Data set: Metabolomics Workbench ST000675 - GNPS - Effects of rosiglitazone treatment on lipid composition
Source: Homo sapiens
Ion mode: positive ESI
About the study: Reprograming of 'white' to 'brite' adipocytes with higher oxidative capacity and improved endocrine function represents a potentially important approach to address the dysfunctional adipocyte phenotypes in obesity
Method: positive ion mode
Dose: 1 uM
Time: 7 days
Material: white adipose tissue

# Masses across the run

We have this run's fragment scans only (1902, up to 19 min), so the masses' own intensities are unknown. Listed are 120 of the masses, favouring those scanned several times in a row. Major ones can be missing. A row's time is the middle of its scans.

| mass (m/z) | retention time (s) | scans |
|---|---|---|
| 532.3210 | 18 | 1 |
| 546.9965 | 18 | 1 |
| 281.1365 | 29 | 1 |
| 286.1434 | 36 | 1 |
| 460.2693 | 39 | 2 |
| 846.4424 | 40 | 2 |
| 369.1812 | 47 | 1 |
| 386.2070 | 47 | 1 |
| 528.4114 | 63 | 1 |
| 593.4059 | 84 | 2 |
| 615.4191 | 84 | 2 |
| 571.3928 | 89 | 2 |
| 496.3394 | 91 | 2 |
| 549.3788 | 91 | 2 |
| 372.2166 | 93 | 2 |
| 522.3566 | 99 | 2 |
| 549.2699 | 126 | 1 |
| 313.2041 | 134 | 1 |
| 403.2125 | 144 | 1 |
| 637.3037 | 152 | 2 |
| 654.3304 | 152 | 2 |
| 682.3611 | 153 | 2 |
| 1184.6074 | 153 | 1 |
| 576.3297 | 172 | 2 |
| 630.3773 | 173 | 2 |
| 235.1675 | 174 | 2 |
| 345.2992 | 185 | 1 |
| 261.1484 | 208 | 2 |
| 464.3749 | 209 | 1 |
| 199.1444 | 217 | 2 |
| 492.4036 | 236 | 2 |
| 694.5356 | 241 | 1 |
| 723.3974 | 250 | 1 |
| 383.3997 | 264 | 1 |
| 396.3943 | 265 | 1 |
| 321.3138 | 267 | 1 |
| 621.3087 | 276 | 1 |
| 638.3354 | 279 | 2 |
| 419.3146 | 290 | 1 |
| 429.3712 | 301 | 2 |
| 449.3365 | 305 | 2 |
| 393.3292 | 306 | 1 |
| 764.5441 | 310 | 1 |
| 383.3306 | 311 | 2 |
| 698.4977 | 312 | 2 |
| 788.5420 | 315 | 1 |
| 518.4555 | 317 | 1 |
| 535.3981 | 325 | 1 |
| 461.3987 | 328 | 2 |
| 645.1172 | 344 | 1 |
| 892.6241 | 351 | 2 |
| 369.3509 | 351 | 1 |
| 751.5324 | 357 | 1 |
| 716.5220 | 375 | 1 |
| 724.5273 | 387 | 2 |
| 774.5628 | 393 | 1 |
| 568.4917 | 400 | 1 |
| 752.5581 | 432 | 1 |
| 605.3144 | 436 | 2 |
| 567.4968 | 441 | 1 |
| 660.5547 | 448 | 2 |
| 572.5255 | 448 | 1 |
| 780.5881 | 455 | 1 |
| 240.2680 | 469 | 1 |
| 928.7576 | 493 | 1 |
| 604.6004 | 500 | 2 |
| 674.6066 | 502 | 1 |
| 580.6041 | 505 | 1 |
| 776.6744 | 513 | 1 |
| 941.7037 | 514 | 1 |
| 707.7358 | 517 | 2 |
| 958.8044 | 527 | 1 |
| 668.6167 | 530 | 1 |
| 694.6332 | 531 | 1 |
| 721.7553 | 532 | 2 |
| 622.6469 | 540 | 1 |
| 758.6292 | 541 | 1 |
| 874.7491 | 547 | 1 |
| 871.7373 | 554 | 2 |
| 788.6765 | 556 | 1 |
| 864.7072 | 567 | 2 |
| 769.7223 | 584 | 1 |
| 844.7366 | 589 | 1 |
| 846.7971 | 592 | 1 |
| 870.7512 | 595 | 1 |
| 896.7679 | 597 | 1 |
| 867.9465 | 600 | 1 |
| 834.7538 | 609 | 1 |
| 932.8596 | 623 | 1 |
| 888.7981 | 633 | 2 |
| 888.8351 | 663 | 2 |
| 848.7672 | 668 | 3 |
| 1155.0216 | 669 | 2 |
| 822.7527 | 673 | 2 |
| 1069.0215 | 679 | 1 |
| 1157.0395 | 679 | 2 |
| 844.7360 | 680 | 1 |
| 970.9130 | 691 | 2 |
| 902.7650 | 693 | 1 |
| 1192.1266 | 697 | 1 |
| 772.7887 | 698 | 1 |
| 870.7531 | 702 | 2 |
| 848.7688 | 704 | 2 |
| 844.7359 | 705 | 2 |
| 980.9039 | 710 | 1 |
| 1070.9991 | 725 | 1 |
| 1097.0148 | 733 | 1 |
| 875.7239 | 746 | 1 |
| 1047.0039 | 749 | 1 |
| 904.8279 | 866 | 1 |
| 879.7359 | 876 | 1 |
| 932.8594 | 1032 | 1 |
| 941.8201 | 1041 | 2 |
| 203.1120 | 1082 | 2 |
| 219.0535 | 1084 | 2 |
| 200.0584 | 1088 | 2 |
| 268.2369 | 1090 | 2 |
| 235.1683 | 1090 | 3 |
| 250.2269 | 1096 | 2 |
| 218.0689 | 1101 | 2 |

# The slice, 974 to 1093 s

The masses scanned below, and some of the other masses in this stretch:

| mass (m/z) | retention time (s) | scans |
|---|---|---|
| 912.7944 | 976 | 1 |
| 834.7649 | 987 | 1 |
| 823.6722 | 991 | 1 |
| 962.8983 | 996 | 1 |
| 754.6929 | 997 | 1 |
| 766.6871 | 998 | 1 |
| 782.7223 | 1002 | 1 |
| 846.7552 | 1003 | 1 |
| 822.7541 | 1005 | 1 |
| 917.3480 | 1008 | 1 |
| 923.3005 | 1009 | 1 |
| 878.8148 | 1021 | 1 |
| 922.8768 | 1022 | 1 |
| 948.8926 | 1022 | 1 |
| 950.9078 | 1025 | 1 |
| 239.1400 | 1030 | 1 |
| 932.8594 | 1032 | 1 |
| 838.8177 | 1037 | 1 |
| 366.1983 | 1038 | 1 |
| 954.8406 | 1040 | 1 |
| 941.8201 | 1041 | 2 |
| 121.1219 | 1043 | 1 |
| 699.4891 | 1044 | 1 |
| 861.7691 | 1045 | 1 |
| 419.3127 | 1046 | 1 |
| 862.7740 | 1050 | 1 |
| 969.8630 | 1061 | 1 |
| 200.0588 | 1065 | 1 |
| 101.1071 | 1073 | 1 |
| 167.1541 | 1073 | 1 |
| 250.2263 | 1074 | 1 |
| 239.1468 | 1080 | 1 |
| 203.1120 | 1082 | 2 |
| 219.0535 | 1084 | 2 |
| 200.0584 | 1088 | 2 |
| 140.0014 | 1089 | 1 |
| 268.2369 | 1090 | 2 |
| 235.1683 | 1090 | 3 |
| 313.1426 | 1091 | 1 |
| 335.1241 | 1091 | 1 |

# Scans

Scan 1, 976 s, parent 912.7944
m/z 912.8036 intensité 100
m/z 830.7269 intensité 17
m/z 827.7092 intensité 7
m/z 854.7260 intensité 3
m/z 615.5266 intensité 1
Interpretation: Ion formula probably C58H106NO6+. Confidence 0.53.
Peaks: m/z 827.7092 C53H95O6+; m/z 830.7269 C52H96NO6+; m/z 854.7260 C54H96NO6+; m/z 912.8036 C58H106NO6+ precursor

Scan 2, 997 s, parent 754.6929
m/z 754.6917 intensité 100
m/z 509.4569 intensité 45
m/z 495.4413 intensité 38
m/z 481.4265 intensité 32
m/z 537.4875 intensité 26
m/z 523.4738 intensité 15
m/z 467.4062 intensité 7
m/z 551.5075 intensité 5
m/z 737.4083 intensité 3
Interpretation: Level 3: TG 43:0 | C46H88O6 | [M+NH4]+.
Peaks: m/z 481.4265 C30H57O4+; m/z 495.4413 C31H59O4+; m/z 509.4569 C32H61O4+; m/z 523.4738 C33H63O4+; m/z 537.4875 C34H65O4+; m/z 551.5075 C35H67O4+; m/z 754.6917 C46H92NO6+ precursor

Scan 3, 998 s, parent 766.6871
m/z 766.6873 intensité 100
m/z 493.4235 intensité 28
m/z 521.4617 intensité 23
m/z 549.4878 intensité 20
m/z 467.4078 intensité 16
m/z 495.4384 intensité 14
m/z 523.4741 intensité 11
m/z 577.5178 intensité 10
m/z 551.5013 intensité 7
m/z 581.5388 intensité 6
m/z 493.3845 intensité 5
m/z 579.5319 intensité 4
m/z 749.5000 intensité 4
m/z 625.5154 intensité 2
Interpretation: Level 4: C47H92NO6+.
Peaks: m/z 467.4078 C29H55O4+; m/z 493.4235 C31H57O4+; m/z 495.4384 C31H59O4+; m/z 523.4741 C33H63O4+; m/z 549.4878 C35H65O4+; m/z 551.5013 C35H67O4+; m/z 577.5178 C37H69O4+; m/z 579.5319 C37H71O4+; m/z 766.6873 C47H92NO6+ precursor

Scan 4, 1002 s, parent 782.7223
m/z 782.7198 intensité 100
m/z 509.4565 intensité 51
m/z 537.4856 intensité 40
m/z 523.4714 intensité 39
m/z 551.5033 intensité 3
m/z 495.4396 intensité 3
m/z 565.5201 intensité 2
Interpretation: [M+NH4]+ of TG 45:0, C48H92O6 (rule-based lipid annotation).
Peaks: m/z 495.4396 C31H59O4+; m/z 509.4565 C32H61O4+; m/z 523.4714 C33H63O4+; m/z 537.4856 C34H65O4+; m/z 551.5033 C35H67O4+; m/z 565.5201 C36H69O4+; m/z 782.7198 C48H96NO6+ precursor

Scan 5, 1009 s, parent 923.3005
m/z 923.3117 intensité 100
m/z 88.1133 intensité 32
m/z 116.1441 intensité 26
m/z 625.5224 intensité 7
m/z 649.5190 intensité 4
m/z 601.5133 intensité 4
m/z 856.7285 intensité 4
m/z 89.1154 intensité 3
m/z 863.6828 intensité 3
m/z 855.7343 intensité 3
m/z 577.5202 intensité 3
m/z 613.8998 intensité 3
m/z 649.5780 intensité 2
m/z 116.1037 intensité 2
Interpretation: By mass alone: 116.1441 C7H18N+, 88.1133 C5H14N+. No confident formula. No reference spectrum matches.

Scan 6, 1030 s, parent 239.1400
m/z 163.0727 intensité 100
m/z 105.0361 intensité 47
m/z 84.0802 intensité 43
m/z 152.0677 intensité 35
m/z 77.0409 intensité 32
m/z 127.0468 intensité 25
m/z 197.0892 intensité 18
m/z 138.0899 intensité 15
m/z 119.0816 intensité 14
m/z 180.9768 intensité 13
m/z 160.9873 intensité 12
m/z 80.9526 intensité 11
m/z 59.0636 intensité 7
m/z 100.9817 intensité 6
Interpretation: By mass alone: 119.0816 C4H11N2O2+, 84.0802 C5H10N+. Commonly read as 84.0802 (lysine or pipecolate immonium), though other structures fit. No confident formula. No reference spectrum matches.

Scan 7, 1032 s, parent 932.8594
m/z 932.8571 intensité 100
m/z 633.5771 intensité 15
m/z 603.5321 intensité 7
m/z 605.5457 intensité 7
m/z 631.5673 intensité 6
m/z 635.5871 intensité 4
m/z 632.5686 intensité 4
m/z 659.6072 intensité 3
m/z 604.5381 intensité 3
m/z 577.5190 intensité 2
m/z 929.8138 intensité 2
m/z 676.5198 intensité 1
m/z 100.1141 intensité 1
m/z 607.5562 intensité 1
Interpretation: Precursor ion composition C59H114NO6+; no structure assigned.
Peaks: m/z 577.5190 C37H69O4+; m/z 603.5321 C39H71O4+; m/z 631.5673 C41H75O4+; m/z 932.8571 C59H114NO6+ precursor

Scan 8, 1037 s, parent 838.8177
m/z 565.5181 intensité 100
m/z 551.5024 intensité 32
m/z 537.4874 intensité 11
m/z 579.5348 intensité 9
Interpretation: Ion formula probably C53H108NO5+. Much of the strong signal is not assigned to this ion.

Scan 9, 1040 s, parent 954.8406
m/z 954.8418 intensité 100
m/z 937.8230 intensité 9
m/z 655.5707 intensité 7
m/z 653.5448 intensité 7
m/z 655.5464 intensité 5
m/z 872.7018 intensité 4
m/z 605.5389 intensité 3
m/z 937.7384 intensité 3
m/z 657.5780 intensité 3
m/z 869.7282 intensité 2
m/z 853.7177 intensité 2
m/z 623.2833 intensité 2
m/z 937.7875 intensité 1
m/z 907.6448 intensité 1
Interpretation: Precursor loses NH3 to 937.8230. No confident formula. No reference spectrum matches.

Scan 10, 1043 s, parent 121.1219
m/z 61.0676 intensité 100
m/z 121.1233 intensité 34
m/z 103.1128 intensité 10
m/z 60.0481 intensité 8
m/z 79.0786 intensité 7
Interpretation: Ion formula probably C6H17O2+. Much of the strong signal is not assigned to this ion.

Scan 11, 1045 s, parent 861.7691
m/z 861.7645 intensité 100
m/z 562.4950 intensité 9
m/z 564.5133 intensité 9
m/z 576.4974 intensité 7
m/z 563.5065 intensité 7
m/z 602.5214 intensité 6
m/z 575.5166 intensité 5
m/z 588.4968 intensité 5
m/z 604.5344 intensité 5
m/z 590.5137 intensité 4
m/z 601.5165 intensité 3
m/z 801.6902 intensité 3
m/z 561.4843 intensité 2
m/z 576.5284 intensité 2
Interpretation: Ion formula probably C54H102NO6+. The selected precursor is its M+1 isotope peak. Confidence 0.59.

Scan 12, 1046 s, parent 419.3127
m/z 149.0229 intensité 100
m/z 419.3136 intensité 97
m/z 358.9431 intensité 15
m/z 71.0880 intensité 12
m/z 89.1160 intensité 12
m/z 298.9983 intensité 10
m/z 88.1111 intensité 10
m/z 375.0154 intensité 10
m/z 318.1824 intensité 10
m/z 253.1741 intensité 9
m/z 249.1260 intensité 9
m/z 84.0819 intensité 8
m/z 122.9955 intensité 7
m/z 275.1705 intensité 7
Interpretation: Ion formula probably C26H43O4+. Confidence 0.66. Class: Benzene and substituted derivatives.
Peaks: m/z 149.0229 C8H5O3+; m/z 419.3136 C26H43O4+ precursor
Possible structures for C26H42O4 [M+H]+ (probability): Diisononyl phthalate, CC(C)CCCCCCOC(=O)c1ccccc1C(=O)OCCCCCCC(C)C: 0.14; not listed: 0.86

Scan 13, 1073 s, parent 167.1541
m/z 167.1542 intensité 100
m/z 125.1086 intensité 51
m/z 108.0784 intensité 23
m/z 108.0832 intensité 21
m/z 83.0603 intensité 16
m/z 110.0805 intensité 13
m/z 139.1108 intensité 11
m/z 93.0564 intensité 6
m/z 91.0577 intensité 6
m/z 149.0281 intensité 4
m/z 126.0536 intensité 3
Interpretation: Ion formula probably C10H19N2+. Confidence 0.84.
Peaks: m/z 83.0603 C4H7N2+; m/z 93.0564 C6H7N+•; m/z 125.1086 C7H13N2+; m/z 167.1542 C10H19N2+ precursor

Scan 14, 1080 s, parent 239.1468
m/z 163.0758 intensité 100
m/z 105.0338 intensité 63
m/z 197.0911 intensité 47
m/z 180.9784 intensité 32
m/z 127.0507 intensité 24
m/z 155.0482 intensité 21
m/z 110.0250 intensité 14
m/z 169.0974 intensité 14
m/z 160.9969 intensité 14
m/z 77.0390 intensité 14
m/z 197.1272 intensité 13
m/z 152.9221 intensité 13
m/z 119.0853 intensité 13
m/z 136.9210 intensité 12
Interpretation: By mass alone: 119.0853 C9H11+, 77.0390 C6H5+. No confident formula. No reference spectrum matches.

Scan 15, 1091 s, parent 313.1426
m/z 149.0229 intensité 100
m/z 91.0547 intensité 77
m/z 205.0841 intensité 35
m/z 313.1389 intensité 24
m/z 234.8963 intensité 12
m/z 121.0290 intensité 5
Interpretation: Likely Benzyl butyl phthalate, CCCCOC(=O)c1ccccc1C(=O)OCc1ccccc1 or a close isomer (C19H20O4, [M+H]+). Confidence 0.81.
Peaks: m/z 91.0547 C7H7+; m/z 121.0290 C7H5O2+; m/z 149.0229 C8H5O3+
Possible structures for C19H20O4 [M+H]+ (probability): Benzyl butyl phthalate, CCCCOC(=O)c1ccccc1C(=O)OCc1ccccc1: 0.45; not listed: 0.55

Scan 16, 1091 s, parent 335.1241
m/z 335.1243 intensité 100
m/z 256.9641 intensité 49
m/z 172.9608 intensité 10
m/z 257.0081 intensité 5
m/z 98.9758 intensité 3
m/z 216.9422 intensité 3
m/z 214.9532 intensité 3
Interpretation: Elutes with scan 15, and the two masses fit one molecule, C19H20O4, as [M+H]+ there and [M+Na]+ here. So this ion is probably C19H20NaO4+.

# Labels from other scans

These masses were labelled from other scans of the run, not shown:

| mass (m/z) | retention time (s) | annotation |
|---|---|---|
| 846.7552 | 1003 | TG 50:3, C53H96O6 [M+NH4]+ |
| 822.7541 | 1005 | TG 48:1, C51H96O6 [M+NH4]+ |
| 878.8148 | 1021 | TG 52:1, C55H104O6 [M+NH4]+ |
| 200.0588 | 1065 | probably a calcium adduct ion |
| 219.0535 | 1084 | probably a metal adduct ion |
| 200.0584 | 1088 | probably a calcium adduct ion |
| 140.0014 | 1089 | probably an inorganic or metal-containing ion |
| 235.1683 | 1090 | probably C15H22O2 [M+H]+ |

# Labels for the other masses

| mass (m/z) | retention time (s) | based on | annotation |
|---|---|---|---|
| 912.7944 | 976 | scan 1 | tentatively C58H106NO6+ |
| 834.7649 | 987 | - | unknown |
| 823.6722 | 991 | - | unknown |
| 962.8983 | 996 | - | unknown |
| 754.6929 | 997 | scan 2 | TG 43:0, C46H88O6 [M+NH4]+ |
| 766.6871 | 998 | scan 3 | C47H92NO6+ |
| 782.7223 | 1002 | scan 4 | TG 45:0, C48H92O6 [M+NH4]+ |
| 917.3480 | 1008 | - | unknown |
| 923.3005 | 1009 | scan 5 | unknown |
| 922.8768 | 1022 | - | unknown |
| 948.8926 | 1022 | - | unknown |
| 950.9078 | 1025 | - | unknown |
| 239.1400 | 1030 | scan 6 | unknown |
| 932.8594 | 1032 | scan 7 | C59H114NO6+ |
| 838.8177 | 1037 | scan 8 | tentatively C53H108NO5+ (the spectrum may be mixed) |
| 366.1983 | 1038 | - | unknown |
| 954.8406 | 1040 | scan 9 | unknown |
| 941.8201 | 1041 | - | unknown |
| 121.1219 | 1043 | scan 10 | tentatively C6H17O2+ (the spectrum may be mixed) |
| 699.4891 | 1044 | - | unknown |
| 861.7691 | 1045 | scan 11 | perhaps an isotope peak of C54H102NO6+ |
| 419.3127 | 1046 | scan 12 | tentatively C26H43O4+ |
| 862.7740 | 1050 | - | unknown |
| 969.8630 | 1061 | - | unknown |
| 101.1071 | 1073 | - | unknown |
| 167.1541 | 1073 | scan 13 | tentatively C10H19N2+ |
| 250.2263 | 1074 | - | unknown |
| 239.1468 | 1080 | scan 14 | unknown |
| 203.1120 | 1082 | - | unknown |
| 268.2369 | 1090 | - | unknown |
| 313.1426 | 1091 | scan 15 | likely Benzyl butyl phthalate or an isomer, C19H20O4 [M+H]+, usually a lab contaminant |
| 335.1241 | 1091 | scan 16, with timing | probably [M+Na]+ of the molecule that gives 313.1426 (likely Benzyl butyl phthalate or an isomer), usually a lab contaminant |

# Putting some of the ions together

- At 1091 s, 2 masses probably come from one molecule, likely Benzyl butyl phthalate or an isomer (C19H20O4), usually a lab contaminant: 313.1426 [M+H]+ and 335.1241 [M+Na]+.